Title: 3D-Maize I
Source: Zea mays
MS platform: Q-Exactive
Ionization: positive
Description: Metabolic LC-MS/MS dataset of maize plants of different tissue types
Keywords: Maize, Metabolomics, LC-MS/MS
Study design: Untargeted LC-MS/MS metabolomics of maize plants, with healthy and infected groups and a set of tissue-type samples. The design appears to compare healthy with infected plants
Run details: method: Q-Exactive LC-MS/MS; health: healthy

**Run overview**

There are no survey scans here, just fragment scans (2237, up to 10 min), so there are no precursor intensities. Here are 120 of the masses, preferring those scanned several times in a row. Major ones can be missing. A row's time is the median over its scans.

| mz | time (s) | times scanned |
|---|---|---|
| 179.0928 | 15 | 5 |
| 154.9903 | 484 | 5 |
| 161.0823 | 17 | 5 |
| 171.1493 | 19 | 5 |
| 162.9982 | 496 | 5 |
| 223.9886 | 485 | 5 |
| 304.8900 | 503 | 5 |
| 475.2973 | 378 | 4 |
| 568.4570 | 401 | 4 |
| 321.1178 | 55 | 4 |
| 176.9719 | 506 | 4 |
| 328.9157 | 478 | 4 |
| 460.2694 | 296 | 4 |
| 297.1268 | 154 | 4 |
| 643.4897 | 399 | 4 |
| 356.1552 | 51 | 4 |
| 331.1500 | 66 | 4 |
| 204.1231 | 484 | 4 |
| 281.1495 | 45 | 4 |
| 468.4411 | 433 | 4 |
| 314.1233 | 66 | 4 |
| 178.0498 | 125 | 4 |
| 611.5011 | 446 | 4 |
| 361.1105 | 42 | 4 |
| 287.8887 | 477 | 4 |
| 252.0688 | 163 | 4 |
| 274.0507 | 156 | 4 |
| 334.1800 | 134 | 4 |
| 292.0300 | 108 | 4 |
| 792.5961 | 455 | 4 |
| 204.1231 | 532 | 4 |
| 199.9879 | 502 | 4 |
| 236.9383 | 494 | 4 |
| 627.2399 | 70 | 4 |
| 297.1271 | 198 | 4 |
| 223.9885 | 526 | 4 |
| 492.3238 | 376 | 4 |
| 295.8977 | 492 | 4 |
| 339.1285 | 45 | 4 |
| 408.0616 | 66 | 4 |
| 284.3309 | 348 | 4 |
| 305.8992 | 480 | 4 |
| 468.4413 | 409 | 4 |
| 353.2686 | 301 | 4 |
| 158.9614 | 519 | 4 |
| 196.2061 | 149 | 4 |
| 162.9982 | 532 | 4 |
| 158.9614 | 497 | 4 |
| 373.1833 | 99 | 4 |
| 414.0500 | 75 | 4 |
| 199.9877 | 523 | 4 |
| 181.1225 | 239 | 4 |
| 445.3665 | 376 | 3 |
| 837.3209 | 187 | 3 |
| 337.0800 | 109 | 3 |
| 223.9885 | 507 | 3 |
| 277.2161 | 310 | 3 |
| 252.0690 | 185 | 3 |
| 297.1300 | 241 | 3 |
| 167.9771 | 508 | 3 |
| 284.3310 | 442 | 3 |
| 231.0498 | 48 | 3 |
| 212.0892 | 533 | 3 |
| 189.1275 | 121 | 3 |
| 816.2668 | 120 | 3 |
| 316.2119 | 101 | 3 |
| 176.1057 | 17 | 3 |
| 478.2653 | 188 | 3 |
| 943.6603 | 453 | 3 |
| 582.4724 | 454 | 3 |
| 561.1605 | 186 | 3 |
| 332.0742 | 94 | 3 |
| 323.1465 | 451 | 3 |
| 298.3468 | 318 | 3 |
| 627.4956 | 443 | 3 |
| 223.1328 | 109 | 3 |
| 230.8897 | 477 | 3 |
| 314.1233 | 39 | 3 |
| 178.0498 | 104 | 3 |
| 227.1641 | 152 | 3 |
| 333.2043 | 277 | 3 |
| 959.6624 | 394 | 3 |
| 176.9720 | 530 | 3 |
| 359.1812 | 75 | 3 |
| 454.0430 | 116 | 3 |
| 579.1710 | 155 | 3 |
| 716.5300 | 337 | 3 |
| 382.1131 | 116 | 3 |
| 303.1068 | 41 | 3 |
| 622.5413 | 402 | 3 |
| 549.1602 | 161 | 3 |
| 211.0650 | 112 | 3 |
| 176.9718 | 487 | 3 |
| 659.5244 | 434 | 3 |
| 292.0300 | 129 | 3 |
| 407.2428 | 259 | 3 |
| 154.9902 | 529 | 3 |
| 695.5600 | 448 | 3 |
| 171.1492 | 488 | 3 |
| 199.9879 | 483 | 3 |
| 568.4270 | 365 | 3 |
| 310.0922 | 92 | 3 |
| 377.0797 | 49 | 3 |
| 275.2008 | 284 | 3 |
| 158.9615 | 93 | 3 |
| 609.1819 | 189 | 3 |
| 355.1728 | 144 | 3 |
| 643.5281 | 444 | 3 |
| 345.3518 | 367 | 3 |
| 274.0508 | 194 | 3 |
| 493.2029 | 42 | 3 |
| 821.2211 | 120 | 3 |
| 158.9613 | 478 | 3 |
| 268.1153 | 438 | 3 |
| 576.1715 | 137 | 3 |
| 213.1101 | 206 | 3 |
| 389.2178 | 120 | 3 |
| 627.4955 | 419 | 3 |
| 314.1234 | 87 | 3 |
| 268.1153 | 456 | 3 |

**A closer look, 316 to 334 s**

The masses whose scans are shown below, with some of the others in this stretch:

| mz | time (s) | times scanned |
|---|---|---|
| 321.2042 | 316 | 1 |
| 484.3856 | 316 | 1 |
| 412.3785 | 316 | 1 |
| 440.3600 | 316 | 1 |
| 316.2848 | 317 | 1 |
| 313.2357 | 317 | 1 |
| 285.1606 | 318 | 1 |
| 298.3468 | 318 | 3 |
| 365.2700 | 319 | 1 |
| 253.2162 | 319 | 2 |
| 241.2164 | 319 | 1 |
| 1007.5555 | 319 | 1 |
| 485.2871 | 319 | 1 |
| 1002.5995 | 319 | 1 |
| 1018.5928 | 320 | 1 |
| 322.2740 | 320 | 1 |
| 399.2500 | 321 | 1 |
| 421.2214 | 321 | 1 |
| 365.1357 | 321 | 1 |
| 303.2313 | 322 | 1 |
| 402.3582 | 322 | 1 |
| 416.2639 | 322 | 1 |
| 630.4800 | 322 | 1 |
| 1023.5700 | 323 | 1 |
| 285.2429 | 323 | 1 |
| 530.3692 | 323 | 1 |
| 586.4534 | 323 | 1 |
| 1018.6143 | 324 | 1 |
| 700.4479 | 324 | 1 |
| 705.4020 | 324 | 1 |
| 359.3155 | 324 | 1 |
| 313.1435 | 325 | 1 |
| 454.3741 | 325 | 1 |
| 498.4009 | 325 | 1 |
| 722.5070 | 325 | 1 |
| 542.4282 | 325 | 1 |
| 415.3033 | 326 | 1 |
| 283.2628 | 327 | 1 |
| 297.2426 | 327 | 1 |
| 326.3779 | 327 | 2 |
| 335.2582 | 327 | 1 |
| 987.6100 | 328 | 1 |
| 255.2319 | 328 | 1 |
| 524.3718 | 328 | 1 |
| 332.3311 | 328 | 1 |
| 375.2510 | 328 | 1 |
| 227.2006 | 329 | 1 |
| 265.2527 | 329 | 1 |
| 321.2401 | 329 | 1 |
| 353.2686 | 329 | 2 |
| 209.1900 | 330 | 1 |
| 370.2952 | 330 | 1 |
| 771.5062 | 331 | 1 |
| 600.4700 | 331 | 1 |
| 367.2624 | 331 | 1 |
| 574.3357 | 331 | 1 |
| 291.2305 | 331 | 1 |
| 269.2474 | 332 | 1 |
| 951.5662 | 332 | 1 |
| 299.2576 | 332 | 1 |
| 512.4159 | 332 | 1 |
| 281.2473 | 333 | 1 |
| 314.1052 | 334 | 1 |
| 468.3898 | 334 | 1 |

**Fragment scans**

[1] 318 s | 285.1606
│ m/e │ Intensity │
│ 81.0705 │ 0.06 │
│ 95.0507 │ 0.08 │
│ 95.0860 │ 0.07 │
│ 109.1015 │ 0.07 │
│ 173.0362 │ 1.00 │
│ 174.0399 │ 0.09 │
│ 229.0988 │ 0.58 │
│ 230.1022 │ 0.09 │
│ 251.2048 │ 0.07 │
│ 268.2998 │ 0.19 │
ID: Ion C15H26O3P+, likely [M+H]+ of C15H25O3P; structure open. Confidence 0.93.
Candidates for C15H25O3P [M+H]+, with the chance of each: 0.32 (2,4-ditert-butylphenoxy)-methylphosphinic acid, CC(C)(C)c1ccc(OP(C)(=O)O)c(C(C)(C)C)c1; 0.18 (2,4-ditert-butylphenyl) methyl hydrogen phosphite, COP(O)Oc1ccc(C(C)(C)C)cc1C(C)(C)C; 0.50 not listed
Fragment ions: m/z 229.0988 C11H18O3P+; m/z 173.0362 C7H10O3P+; m/z 109.1015 C8H13+; m/z 95.0860 C7H11+; m/z 81.0705 C6H9+

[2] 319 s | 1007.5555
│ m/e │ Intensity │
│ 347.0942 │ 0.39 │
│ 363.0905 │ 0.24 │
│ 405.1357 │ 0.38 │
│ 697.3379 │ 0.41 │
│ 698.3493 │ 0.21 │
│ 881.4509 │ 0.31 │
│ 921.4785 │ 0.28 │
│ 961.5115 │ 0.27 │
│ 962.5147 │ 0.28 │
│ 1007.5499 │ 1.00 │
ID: No annotation.

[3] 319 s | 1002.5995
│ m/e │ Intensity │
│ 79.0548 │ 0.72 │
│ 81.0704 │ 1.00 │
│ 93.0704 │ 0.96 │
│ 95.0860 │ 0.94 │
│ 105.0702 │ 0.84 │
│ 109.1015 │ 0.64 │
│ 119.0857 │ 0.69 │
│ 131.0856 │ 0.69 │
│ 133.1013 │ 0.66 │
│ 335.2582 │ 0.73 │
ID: Best ion formula, uncertain: C51H88NO18+. Confidence 0.63.
Fragment ions: m/z 335.2582 C21H35O3+; m/z 133.1013 C10H13+; m/z 131.0856 C10H11+; m/z 119.0857 C9H11+; m/z 109.1015 C8H13+; m/z 105.0702 C8H9+; m/z 95.0860 C7H11+; m/z 93.0704 C7H9+; m/z 81.0704 C6H9+; m/z 79.0548 C6H7+

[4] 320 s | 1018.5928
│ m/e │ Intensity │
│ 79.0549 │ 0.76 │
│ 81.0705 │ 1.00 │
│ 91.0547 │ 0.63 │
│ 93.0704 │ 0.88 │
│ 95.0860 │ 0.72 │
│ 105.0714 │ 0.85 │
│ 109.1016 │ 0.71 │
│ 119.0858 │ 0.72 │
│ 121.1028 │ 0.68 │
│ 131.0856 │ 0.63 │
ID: By mass alone: 131.0856 C10H11+, 119.0858 C9H11+, 109.1016 C8H13+, 95.0860 C7H11+, 93.0704 C7H9+, 91.0547 C7H7+, 81.0705 C6H9+, 79.0549 C6H7+. Possible markers: 91.0547 (benzyl or tropylium).

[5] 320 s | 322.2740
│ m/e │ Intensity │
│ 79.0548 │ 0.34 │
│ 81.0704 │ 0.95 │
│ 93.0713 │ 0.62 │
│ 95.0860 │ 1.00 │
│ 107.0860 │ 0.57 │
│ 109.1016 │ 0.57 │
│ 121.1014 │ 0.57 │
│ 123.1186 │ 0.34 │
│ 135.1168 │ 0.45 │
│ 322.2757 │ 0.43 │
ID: A weak lead: NAE 18:3, C20H35NO2, [M+H]+. Confidence 0.57.
Fragment ions: m/z 322.2757 C20H36NO2+ (precursor); m/z 135.1168 C10H15+; m/z 109.1016 C8H13+; m/z 107.0860 C8H11+; m/z 95.0860 C7H11+; m/z 81.0704 C6H9+; m/z 79.0548 C6H7+

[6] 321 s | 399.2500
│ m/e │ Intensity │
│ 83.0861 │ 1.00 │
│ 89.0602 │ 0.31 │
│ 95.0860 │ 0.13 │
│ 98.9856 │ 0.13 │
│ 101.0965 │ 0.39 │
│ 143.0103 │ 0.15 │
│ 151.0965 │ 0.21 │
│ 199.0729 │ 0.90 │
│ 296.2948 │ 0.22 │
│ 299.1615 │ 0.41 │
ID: [M+H]+ of C18H39O7P, probably Tri(butoxyethyl)phosphate, CCCCOCCOP(=O)(OCCOCCCC)OCCOCCCC. Confidence 0.86.
Candidates for C18H39O7P [M+H]+, with the chance of each: 0.86 Tri(butoxyethyl)phosphate, CCCCOCCOP(=O)(OCCOCCCC)OCCOCCCC; 0.14 not listed
Fragment ions: m/z 299.1615 C12H28O6P+; m/z 199.0729 C6H16O5P+; m/z 151.0965 C6H15O4+; m/z 143.0103 C2H8O5P+; m/z 101.0965 C6H13O+; m/z 95.0860 C7H11+; m/z 89.0602 C4H9O2+; m/z 83.0861 C6H11+

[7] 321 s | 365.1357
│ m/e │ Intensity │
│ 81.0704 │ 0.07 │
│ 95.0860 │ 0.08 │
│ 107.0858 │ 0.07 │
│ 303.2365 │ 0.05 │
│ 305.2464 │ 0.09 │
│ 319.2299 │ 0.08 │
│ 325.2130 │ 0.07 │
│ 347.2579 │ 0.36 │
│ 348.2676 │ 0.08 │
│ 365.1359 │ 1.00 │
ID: Best ion formula, uncertain: C20H22NaO5+. This scan alone may not settle the call.

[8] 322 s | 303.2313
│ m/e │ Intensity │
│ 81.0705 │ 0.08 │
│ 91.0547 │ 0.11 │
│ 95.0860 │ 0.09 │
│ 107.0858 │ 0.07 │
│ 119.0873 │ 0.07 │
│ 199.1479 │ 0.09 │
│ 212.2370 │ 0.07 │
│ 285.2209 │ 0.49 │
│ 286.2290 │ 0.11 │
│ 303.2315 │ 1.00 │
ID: The ion is C20H31O2+. Confidence 1.00.
Fragment ions: m/z 303.2315 C20H31O2+ (precursor); m/z 286.2290 C20H30O+•; m/z 285.2209 C20H29O+; m/z 199.1479 C15H19+; m/z 107.0858 C8H11+; m/z 95.0860 C7H11+; m/z 91.0547 C7H7+; m/z 81.0705 C6H9+

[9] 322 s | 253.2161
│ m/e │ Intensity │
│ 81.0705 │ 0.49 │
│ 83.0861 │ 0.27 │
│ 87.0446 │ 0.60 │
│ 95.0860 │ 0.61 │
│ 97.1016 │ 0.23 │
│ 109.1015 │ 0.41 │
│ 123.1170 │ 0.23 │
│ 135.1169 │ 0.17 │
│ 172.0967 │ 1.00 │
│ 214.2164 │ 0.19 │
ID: The ion is C16H29O2+. Confidence 1.00.
Fragment ions: m/z 135.1169 C10H15+; m/z 109.1015 C8H13+; m/z 97.1016 C7H13+; m/z 95.0860 C7H11+; m/z 87.0446 C4H7O2+; m/z 83.0861 C6H11+; m/z 81.0705 C6H9+

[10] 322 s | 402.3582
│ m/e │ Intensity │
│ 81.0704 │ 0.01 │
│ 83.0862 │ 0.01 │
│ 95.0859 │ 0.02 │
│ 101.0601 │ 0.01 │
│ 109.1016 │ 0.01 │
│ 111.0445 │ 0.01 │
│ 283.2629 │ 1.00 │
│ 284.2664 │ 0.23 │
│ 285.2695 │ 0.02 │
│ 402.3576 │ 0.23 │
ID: Likely 2-hexadecanoyloxyethyl-bis(2-hydroxyethyl)-methylazanium, CCCCCCCCCCCCCCCC(=O)OCC[N+](C)(CCO)CCO or a close isomer (C23H48NO4, [M]+). Confidence 0.70.
Fragment ions: m/z 402.3576 C23H48NO4+ (precursor); m/z 283.2629 C18H35O2+

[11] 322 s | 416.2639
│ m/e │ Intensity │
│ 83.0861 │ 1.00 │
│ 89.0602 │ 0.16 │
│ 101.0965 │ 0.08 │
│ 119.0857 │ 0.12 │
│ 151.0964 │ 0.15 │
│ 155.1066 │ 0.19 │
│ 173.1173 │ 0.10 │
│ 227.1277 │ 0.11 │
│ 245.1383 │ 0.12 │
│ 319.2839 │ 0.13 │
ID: Best ion formula, uncertain: C21H38NO7+. Confidence 0.63.
Fragment ions: m/z 245.1383 C12H21O5+; m/z 227.1277 C12H19O4+; m/z 173.1173 C9H17O3+; m/z 155.1066 C9H15O2+; m/z 151.0964 C6H15O4+; m/z 119.0857 C9H11+; m/z 101.0965 C6H13O+; m/z 89.0602 C4H9O2+; m/z 83.0861 C6H11+

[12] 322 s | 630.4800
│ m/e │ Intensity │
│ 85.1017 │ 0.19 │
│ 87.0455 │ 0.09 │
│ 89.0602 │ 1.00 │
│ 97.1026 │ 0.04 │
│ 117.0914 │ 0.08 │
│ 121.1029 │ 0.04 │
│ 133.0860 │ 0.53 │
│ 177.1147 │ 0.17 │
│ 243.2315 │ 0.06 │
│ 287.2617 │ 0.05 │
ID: Best ion formula, uncertain: C31H68NO11+. Confidence 0.78.
Fragment ions: m/z 243.2315 C15H31O2+; m/z 177.1147 C11H15NO+•; m/z 133.0860 C6H13O3+; m/z 117.0914 C6H13O2+; m/z 89.0602 C4H9O2+; m/z 85.1017 C6H13+

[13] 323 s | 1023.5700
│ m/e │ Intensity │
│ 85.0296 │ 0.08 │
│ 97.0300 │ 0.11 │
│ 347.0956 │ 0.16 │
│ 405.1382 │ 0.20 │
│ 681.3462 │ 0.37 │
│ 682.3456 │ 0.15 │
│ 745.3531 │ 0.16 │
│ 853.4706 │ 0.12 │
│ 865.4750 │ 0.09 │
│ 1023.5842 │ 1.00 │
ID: No confident match or formula.

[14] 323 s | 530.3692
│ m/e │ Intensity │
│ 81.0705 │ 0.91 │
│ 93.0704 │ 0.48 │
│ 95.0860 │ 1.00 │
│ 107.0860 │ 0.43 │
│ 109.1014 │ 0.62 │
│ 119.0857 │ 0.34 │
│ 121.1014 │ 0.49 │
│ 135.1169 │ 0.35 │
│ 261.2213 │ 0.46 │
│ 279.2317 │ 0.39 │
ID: By mass alone: 135.1169 C10H15+, 119.0857 C9H11+, 109.1014 C8H13+, 107.0860 C8H11+, 95.0860 C7H11+, 93.0704 C7H9+, 81.0705 C6H9+.

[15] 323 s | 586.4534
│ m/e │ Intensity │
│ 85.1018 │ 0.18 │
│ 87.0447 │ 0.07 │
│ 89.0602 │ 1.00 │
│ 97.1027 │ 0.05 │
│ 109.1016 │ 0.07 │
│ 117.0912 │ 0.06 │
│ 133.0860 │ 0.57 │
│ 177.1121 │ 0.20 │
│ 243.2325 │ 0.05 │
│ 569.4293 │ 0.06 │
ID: Tentatively CCCCCCCCCCCOCCOCCOCCOCCOCCOCCOCCOCCOCCO or a related isomer (C29H60O10, [M+NH4]+). Confidence 0.59.
Fragment ions: m/z 569.4293 C29H61O10+; m/z 243.2325 C15H31O2+; m/z 177.1121 C8H17O4+; m/z 133.0860 C6H13O3+; m/z 117.0912 C6H13O2+; m/z 109.1016 C8H13+; m/z 89.0602 C4H9O2+; m/z 87.0447 C4H7O2+; m/z 85.1018 C6H13+

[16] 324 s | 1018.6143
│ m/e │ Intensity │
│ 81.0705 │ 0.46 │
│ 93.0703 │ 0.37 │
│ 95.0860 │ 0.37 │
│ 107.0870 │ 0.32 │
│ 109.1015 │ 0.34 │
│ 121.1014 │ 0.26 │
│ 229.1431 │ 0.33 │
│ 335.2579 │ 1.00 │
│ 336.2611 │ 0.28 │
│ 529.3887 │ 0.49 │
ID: By mass alone: 109.1015 C8H13+, 95.0860 C7H11+, 93.0703 C7H9+, 81.0705 C6H9+.

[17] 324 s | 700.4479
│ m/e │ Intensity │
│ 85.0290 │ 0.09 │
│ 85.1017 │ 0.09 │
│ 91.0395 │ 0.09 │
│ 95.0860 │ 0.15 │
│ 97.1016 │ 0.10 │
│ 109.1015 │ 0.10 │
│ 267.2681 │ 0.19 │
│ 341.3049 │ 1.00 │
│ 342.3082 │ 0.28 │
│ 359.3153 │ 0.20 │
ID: Best ion formula, uncertain: C33H66NO14+.
Fragment ions: m/z 359.3153 C21H43O4+; m/z 341.3049 C21H41O3+; m/z 267.2681 C18H35O+; m/z 109.1015 C8H13+; m/z 97.1016 C7H13+; m/z 95.0860 C7H11+; m/z 91.0395 C3H7O3+; m/z 85.1017 C6H13+; m/z 85.0290 C4H5O2+

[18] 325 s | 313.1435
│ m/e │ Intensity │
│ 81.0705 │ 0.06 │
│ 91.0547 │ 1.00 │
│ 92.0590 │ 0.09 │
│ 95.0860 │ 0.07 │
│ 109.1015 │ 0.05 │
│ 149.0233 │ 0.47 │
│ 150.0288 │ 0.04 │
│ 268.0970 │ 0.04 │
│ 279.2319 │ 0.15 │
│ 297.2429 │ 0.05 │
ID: Likely Benzyl butyl phthalate, CCCCOC(=O)c1ccccc1C(=O)OCc1ccccc1 or a close isomer (C19H20O4, [M+H]+). Confidence 0.89.
Fragment ions: m/z 149.0233 C8H5O3+; m/z 109.1015 C8H13+; m/z 95.0860 C7H11+; m/z 91.0547 C7H7+; m/z 81.0705 C6H9+

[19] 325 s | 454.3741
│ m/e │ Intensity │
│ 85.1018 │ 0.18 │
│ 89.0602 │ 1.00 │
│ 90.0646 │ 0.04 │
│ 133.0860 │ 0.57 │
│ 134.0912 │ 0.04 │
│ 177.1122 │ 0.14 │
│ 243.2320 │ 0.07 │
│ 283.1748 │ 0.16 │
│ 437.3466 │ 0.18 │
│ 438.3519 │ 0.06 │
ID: Tentatively CCCCCCCCCCCOCCOCCOCCOCCOCCOCCO or a related isomer (C23H48O7, [M+NH4]+). Confidence 0.66.
Fragment ions: m/z 437.3466 C23H49O7+; m/z 283.1748 C12H27O7+; m/z 243.2320 C15H31O2+; m/z 177.1122 C8H17O4+; m/z 133.0860 C6H13O3+; m/z 89.0602 C4H9O2+; m/z 85.1018 C6H13+

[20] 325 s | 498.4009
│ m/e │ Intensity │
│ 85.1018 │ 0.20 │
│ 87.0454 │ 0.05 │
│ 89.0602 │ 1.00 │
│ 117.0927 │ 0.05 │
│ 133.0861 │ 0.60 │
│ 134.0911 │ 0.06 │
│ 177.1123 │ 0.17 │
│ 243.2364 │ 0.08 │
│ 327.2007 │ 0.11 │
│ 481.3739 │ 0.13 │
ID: Tentatively CCCCCCCCCCCOCCOCCOCCOCCOCCOCCOCCO or a related isomer (C25H52O8, [M+NH4]+). Confidence 0.56.
Fragment ions: m/z 481.3739 C25H53O8+; m/z 327.2007 C14H31O8+; m/z 177.1123 C8H17O4+; m/z 133.0861 C6H13O3+; m/z 89.0602 C4H9O2+; m/z 85.1018 C6H13+

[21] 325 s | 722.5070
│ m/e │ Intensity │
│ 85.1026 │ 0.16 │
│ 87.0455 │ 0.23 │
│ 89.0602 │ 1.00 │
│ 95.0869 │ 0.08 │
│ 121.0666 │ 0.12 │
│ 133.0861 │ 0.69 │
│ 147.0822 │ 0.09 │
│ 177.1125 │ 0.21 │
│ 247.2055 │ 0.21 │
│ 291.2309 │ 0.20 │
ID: Tentatively CCCCCCCCCc1ccc(OCCOCCOCCOCCOCCOCCOCCOCCOCCOCCOCCO)cc1 or a related isomer (C37H68O12, [M+NH4]+). Confidence 0.52. Likely class: Phenol ethers. This scan alone may not settle the call.
Candidates for C37H68O12 [M+NH4]+, with the chance of each: 0.30 CCCCCCCCCc1ccc(OCCOCCOCCOCCOCCOCCOCCOCCOCCOCCOCCO)cc1; 0.09 CCCCCCC(C)(C)c1ccc(OCCOCCOCCOCCOCCOCCOCCOCCOCCOCCOCCO)cc1; 0.05 CCC(C)CCC(CC)c1ccc(OCCOCCOCCOCCOCCOCCOCCOCCOCCOCCOCCO)cc1; 0.56 not listed
Fragment ions: m/z 247.2055 C17H27O+; m/z 177.1125 C8H17O4+; m/z 133.0861 C6H13O3+; m/z 89.0602 C4H9O2+

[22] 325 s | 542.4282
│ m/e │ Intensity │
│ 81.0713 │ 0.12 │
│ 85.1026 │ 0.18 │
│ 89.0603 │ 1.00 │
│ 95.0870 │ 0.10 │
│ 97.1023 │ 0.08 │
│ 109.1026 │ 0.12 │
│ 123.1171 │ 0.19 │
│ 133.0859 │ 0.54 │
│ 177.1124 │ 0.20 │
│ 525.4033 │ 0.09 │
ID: Tentatively CCCCCCCCCCCOCCOCCOCCOCCOCCOCCOCCOCCO or a related isomer (C27H56O9, [M+NH4]+). Confidence 0.50.
Fragment ions: m/z 525.4033 C27H57O9+; m/z 177.1124 C8H17O4+; m/z 133.0859 C6H13O3+; m/z 97.1023 C7H13+; m/z 89.0603 C4H9O2+

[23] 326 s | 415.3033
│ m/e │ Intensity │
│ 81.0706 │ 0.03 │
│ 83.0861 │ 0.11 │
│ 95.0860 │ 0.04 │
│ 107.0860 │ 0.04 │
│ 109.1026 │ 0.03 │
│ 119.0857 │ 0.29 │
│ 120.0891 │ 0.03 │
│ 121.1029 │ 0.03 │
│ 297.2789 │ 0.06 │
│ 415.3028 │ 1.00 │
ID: Tentatively 2-[2-[2-[2-(2-undecoxyethoxy)ethoxy]ethoxy]ethoxy]ethanol, CCCCCCCCCCCOCCOCCOCCOCCOCCO or a related isomer (C21H44O6, [M+Na]+). Another ion of the same compound would help confirm this. Confidence 0.60.
Fragment ions: m/z 415.3028 C21H44NaO6+ (precursor); m/z 297.2789 C19H37O2+; m/z 119.0857 C9H11+; m/z 107.0860 C8H11+; m/z 95.0860 C7H11+; m/z 83.0861 C6H11+; m/z 81.0706 C6H9+

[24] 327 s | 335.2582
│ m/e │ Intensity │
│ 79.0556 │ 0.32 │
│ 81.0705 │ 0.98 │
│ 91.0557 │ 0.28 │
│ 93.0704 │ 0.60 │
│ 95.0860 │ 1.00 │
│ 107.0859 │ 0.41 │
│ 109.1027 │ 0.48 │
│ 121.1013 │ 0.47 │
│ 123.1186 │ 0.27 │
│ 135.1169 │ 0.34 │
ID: Formula candidates: C21H35O3+ 0.51. If C21H35O3+: assigned product ions: 135.1169 C10H15+, 107.0859 C8H11+, 95.0860 C7H11+, 93.0704 C7H9+, 81.0705 C6H9+.

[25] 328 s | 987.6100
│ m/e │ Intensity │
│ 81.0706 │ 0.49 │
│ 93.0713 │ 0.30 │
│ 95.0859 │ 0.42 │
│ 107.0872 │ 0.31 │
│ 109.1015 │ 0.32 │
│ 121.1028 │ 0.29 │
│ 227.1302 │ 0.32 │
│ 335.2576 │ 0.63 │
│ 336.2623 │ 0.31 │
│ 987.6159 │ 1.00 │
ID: By mass alone: 109.1015 C8H13+, 95.0859 C7H11+, 81.0706 C6H9+.

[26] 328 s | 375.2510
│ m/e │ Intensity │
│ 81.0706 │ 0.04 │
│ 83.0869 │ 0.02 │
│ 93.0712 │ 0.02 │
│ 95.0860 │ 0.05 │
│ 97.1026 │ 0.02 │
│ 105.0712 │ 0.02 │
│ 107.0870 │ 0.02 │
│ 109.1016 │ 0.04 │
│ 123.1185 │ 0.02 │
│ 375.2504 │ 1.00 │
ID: The ion is C21H36NaO4+. Another ion of the same compound would help confirm this.

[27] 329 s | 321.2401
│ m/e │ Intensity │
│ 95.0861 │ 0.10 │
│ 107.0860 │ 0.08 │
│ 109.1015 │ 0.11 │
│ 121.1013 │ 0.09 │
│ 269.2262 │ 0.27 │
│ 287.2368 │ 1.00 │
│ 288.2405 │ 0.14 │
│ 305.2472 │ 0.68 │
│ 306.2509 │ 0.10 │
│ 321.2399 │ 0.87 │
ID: Best ion formula, uncertain: C18H34NaO3+.

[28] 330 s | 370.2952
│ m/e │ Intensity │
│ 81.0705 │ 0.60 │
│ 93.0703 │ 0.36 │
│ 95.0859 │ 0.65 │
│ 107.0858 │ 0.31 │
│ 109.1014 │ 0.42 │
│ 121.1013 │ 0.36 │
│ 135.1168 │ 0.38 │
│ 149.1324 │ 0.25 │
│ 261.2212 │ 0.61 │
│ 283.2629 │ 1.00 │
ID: Likely the lipid MG 18:3 (C21H36O4, [M+NH4]+). Confidence 0.86.
Fragment ions: m/z 283.2629 C18H35O2+; m/z 261.2212 C18H29O+; m/z 149.1324 C11H17+; m/z 135.1168 C10H15+; m/z 109.1014 C8H13+; m/z 107.0858 C8H11+; m/z 95.0859 C7H11+; m/z 93.0703 C7H9+; m/z 81.0705 C6H9+

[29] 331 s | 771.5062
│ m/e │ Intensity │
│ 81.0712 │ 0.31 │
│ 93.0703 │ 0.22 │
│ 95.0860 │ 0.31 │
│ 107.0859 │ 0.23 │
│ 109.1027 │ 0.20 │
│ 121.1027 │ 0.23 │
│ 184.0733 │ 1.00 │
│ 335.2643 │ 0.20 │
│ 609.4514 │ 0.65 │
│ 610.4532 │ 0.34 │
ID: By mass alone: 107.0859 C8H11+, 95.0860 C7H11+, 93.0703 C7H9+.

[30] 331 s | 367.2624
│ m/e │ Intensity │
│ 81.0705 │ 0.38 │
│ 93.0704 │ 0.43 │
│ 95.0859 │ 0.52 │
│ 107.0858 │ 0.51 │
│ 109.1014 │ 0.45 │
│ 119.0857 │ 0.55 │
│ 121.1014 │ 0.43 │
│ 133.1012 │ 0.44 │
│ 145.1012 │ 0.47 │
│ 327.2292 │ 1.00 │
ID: The ion is C25H35O2+. Confidence 0.99.
Candidates, with the chance of each: 0.19 CC(C=O)=CC=CC=C(C)C=CC=C(C)C=CC1C(C)=CC(O)CC1(C)C as [M+H]+; 0.08 CC(C=O)=CC=CC=C(C)C=CC=C(C)C=CC1(O)C(C)(C)CCCC1(C)O as [M+H-H2O]+; 0.73 not listed
Fragment ions: m/z 145.1012 C11H13+; m/z 133.1012 C10H13+; m/z 119.0857 C9H11+; m/z 109.1014 C8H13+; m/z 107.0858 C8H11+; m/z 95.0859 C7H11+; m/z 93.0704 C7H9+; m/z 81.0705 C6H9+

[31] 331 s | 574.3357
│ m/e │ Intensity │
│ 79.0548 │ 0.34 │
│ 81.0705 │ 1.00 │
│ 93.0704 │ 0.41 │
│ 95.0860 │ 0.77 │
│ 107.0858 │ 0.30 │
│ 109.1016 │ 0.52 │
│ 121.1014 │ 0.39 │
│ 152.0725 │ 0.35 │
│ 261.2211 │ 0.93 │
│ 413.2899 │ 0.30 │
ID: By mass alone: 109.1016 C8H13+, 107.0858 C8H11+, 95.0860 C7H11+, 93.0704 C7H9+, 81.0705 C6H9+, 79.0548 C6H7+.

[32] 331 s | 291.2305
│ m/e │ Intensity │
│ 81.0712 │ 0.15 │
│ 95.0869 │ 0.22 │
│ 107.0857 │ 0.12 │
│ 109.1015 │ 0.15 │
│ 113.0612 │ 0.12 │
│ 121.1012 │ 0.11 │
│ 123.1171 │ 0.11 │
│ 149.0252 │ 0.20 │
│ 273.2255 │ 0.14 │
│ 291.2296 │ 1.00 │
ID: By mass alone: 109.1015 C8H13+, 107.0857 C8H11+.

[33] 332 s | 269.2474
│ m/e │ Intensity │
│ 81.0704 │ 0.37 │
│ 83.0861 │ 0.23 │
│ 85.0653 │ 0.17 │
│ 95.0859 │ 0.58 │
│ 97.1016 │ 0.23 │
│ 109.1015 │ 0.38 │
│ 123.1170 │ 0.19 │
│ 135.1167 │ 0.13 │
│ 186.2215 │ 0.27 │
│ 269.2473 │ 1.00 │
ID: Ion C17H33O2+, likely [M+H]+ of C17H32O2; structure open. Confidence 0.80.
Fragment ions: m/z 269.2473 C17H33O2+ (precursor); m/z 135.1167 C10H15+; m/z 109.1015 C8H13+; m/z 97.1016 C7H13+; m/z 95.0859 C7H11+; m/z 85.0653 C5H9O+; m/z 83.0861 C6H11+; m/z 81.0704 C6H9+

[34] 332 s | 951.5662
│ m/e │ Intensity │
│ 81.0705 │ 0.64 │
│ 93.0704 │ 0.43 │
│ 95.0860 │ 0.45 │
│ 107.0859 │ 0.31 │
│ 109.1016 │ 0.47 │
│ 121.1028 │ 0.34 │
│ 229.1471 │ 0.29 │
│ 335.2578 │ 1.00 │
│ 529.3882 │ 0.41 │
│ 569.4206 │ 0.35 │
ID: By mass alone: 109.1016 C8H13+, 107.0859 C8H11+, 95.0860 C7H11+, 93.0704 C7H9+, 81.0705 C6H9+.

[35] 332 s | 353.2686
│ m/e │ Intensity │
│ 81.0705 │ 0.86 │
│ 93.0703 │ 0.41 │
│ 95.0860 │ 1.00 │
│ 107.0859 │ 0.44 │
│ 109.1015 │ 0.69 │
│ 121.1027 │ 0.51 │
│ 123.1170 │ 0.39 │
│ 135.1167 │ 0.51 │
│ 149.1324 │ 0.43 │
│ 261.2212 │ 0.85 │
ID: Comes out with scan 28, and together they fit one molecule, C21H36O4, as [M+NH4]+ there and [M+H]+ here. A weak lead: MG 18:3, C21H36O4, [M+H]+. Confidence 0.56.
Fragment ions: m/z 261.2212 C18H29O+; m/z 149.1324 C11H17+; m/z 135.1167 C10H15+; m/z 109.1015 C8H13+; m/z 107.0859 C8H11+; m/z 95.0860 C7H11+; m/z 93.0703 C7H9+; m/z 81.0705 C6H9+

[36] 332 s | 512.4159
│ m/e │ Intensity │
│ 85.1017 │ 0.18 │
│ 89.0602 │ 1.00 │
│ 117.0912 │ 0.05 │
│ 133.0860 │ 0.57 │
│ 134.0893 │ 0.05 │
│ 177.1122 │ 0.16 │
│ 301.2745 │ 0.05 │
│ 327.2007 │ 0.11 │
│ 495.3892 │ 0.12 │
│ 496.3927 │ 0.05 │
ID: Tentatively Dodecylheptaglycol, CCCCCCCCCCCCOCCOCCOCCOCCOCCOCCOCCO or a related isomer (C26H54O8, [M+NH4]+). Confidence 0.69.
Fragment ions: m/z 495.3892 C26H55O8+; m/z 327.2007 C14H31O8+; m/z 177.1122 C8H17O4+; m/z 133.0860 C6H13O3+; m/z 117.0912 C6H13O2+; m/z 89.0602 C4H9O2+; m/z 85.1017 C6H13+

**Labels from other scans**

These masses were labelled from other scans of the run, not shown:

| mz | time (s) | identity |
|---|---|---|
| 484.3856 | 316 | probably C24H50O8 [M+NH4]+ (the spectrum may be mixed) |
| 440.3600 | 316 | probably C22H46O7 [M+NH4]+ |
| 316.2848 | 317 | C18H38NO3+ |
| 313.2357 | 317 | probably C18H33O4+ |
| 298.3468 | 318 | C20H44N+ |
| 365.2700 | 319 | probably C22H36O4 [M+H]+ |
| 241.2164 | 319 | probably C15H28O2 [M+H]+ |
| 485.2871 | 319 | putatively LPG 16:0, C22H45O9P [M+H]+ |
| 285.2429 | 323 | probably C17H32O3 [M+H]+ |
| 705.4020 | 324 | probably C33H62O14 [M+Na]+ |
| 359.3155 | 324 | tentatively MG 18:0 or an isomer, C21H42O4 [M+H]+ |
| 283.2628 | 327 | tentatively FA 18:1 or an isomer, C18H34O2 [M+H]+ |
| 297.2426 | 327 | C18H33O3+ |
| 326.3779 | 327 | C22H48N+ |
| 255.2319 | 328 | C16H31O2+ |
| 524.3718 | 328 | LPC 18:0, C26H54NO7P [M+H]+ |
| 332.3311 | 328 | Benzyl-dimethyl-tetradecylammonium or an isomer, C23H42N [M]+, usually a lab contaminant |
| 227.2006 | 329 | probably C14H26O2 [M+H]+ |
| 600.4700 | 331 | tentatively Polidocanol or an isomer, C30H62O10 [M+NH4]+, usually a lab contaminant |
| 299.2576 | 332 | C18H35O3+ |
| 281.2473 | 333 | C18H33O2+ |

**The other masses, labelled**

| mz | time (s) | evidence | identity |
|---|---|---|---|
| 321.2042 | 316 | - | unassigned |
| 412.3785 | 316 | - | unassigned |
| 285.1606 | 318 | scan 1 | probably C15H25O3P [M+H]+ |
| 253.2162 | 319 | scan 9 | C16H29O2+ |
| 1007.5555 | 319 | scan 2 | unassigned |
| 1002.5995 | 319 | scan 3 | tentatively C51H88NO18+ |
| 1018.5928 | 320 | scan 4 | unassigned |
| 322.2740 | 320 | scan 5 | tentatively NAE 18:3, C20H35NO2 [M+H]+ |
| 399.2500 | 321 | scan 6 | likely Tri(butoxyethyl)phosphate, C18H39O7P [M+H]+, usually a lab contaminant |
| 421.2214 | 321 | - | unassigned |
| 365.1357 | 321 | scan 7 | tentatively C20H22NaO5+ |
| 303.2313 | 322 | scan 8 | C20H31O2+ |
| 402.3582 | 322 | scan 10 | likely 2-hexadecanoyloxyethyl-bis(2-hydroxyethyl)-methylazanium or an isomer, C23H48NO4 [M]+, usually a lab contaminant |
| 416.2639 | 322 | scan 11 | tentatively C21H38NO7+ |
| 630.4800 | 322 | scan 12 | tentatively C31H68NO11+, in a PEG-type series, so probably a contaminant |
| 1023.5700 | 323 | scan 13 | unassigned |
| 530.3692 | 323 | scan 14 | unassigned |
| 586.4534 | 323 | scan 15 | tentatively CCCCCCCCCCCOCCOCCOCCOCCOCCOCCOCCOCCOCCO or an isomer, C29H60O10 [M+NH4]+, usually a lab contaminant |
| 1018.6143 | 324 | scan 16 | unassigned |
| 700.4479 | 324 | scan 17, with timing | probably [M+NH4]+ of the molecule that gives 705.4020 (C33H62O14) |
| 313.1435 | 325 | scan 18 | likely Benzyl butyl phthalate or an isomer, C19H20O4 [M+H]+, usually a lab contaminant |
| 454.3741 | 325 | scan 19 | tentatively CCCCCCCCCCCOCCOCCOCCOCCOCCOCCO or an isomer, C23H48O7 [M+NH4]+, usually a lab contaminant |
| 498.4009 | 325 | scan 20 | tentatively CCCCCCCCCCCOCCOCCOCCOCCOCCOCCOCCO or an isomer, C25H52O8 [M+NH4]+, usually a lab contaminant |
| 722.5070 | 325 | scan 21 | tentatively CCCCCCCCCc1ccc(OCCOCCOCCOCCOCCOCCOCCOCCOCCOCCOCCO)cc1 or an isomer, C37H68O12 [M+NH4]+, usually a lab contaminant |
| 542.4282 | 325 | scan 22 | tentatively CCCCCCCCCCCOCCOCCOCCOCCOCCOCCOCCOCCO or an isomer, C27H56O9 [M+NH4]+, usually a lab contaminant |
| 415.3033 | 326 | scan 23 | tentatively 2-[2-[2-[2-(2-undecoxyethoxy)ethoxy]ethoxy]ethoxy]ethanol or an isomer, C21H44O6 [M+Na]+, usually a lab contaminant |
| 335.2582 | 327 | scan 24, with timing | probably [M+H-H2O]+ of the molecule that gives 370.2952 (likely MG 18:3) |
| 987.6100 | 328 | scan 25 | unassigned |
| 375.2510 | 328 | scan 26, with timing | probably [M+Na]+ of the molecule that gives 370.2952 (likely MG 18:3) |
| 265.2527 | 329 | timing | probably [M+H-H2O]+ of the molecule that gives 283.2628 (tentatively FA 18:1 or an isomer) |
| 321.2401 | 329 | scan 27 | tentatively C18H34NaO3+ |
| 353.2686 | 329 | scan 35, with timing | probably [M+H]+ of the molecule that gives 370.2952 (likely MG 18:3) |
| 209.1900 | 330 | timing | probably [M+H-H2O]+ of the molecule that gives 227.2006 (C14H26O2) |
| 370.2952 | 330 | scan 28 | likely MG 18:3, C21H36O4 [M+NH4]+ |
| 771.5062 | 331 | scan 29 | unassigned |
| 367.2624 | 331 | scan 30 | C25H35O2+ |
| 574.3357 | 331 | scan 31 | unassigned |
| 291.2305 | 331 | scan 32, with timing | probably [M+Na]+ of the molecule that gives 269.2474 (C17H32O2) |
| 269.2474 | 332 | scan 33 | probably C17H32O2 [M+H]+ |
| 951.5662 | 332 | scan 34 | unassigned |
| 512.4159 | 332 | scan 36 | tentatively Dodecylheptaglycol or an isomer, C26H54O8 [M+NH4]+, usually a lab contaminant |
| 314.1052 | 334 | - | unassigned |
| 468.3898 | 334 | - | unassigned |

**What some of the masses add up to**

- At 324 s, 2 masses probably come from one molecule, C33H62O14: 705.4020 [M+Na]+ and 700.4479 [M+NH4]+.
- At 327 s, 2 masses probably come from one molecule, tentatively FA 18:1 or an isomer (C18H34O2): 283.2628 [M+H]+ and 265.2527 [M+H-H2O]+.
- At 329 s, 2 masses probably come from one molecule, C14H26O2: 227.2006 [M+H]+ and 209.1900 [M+H-H2O]+.
- At 330 s, 4 masses probably come from one molecule, likely MG 18:3 (C21H36O4): 370.2952 [M+NH4]+, 353.2686 [M+H]+, 375.2510 [M+Na]+ and 335.2582 [M+H-H2O]+.
- At 332 s, 2 masses probably come from one molecule, C17H32O2: 269.2474 [M+H]+ and 291.2305 [M+Na]+.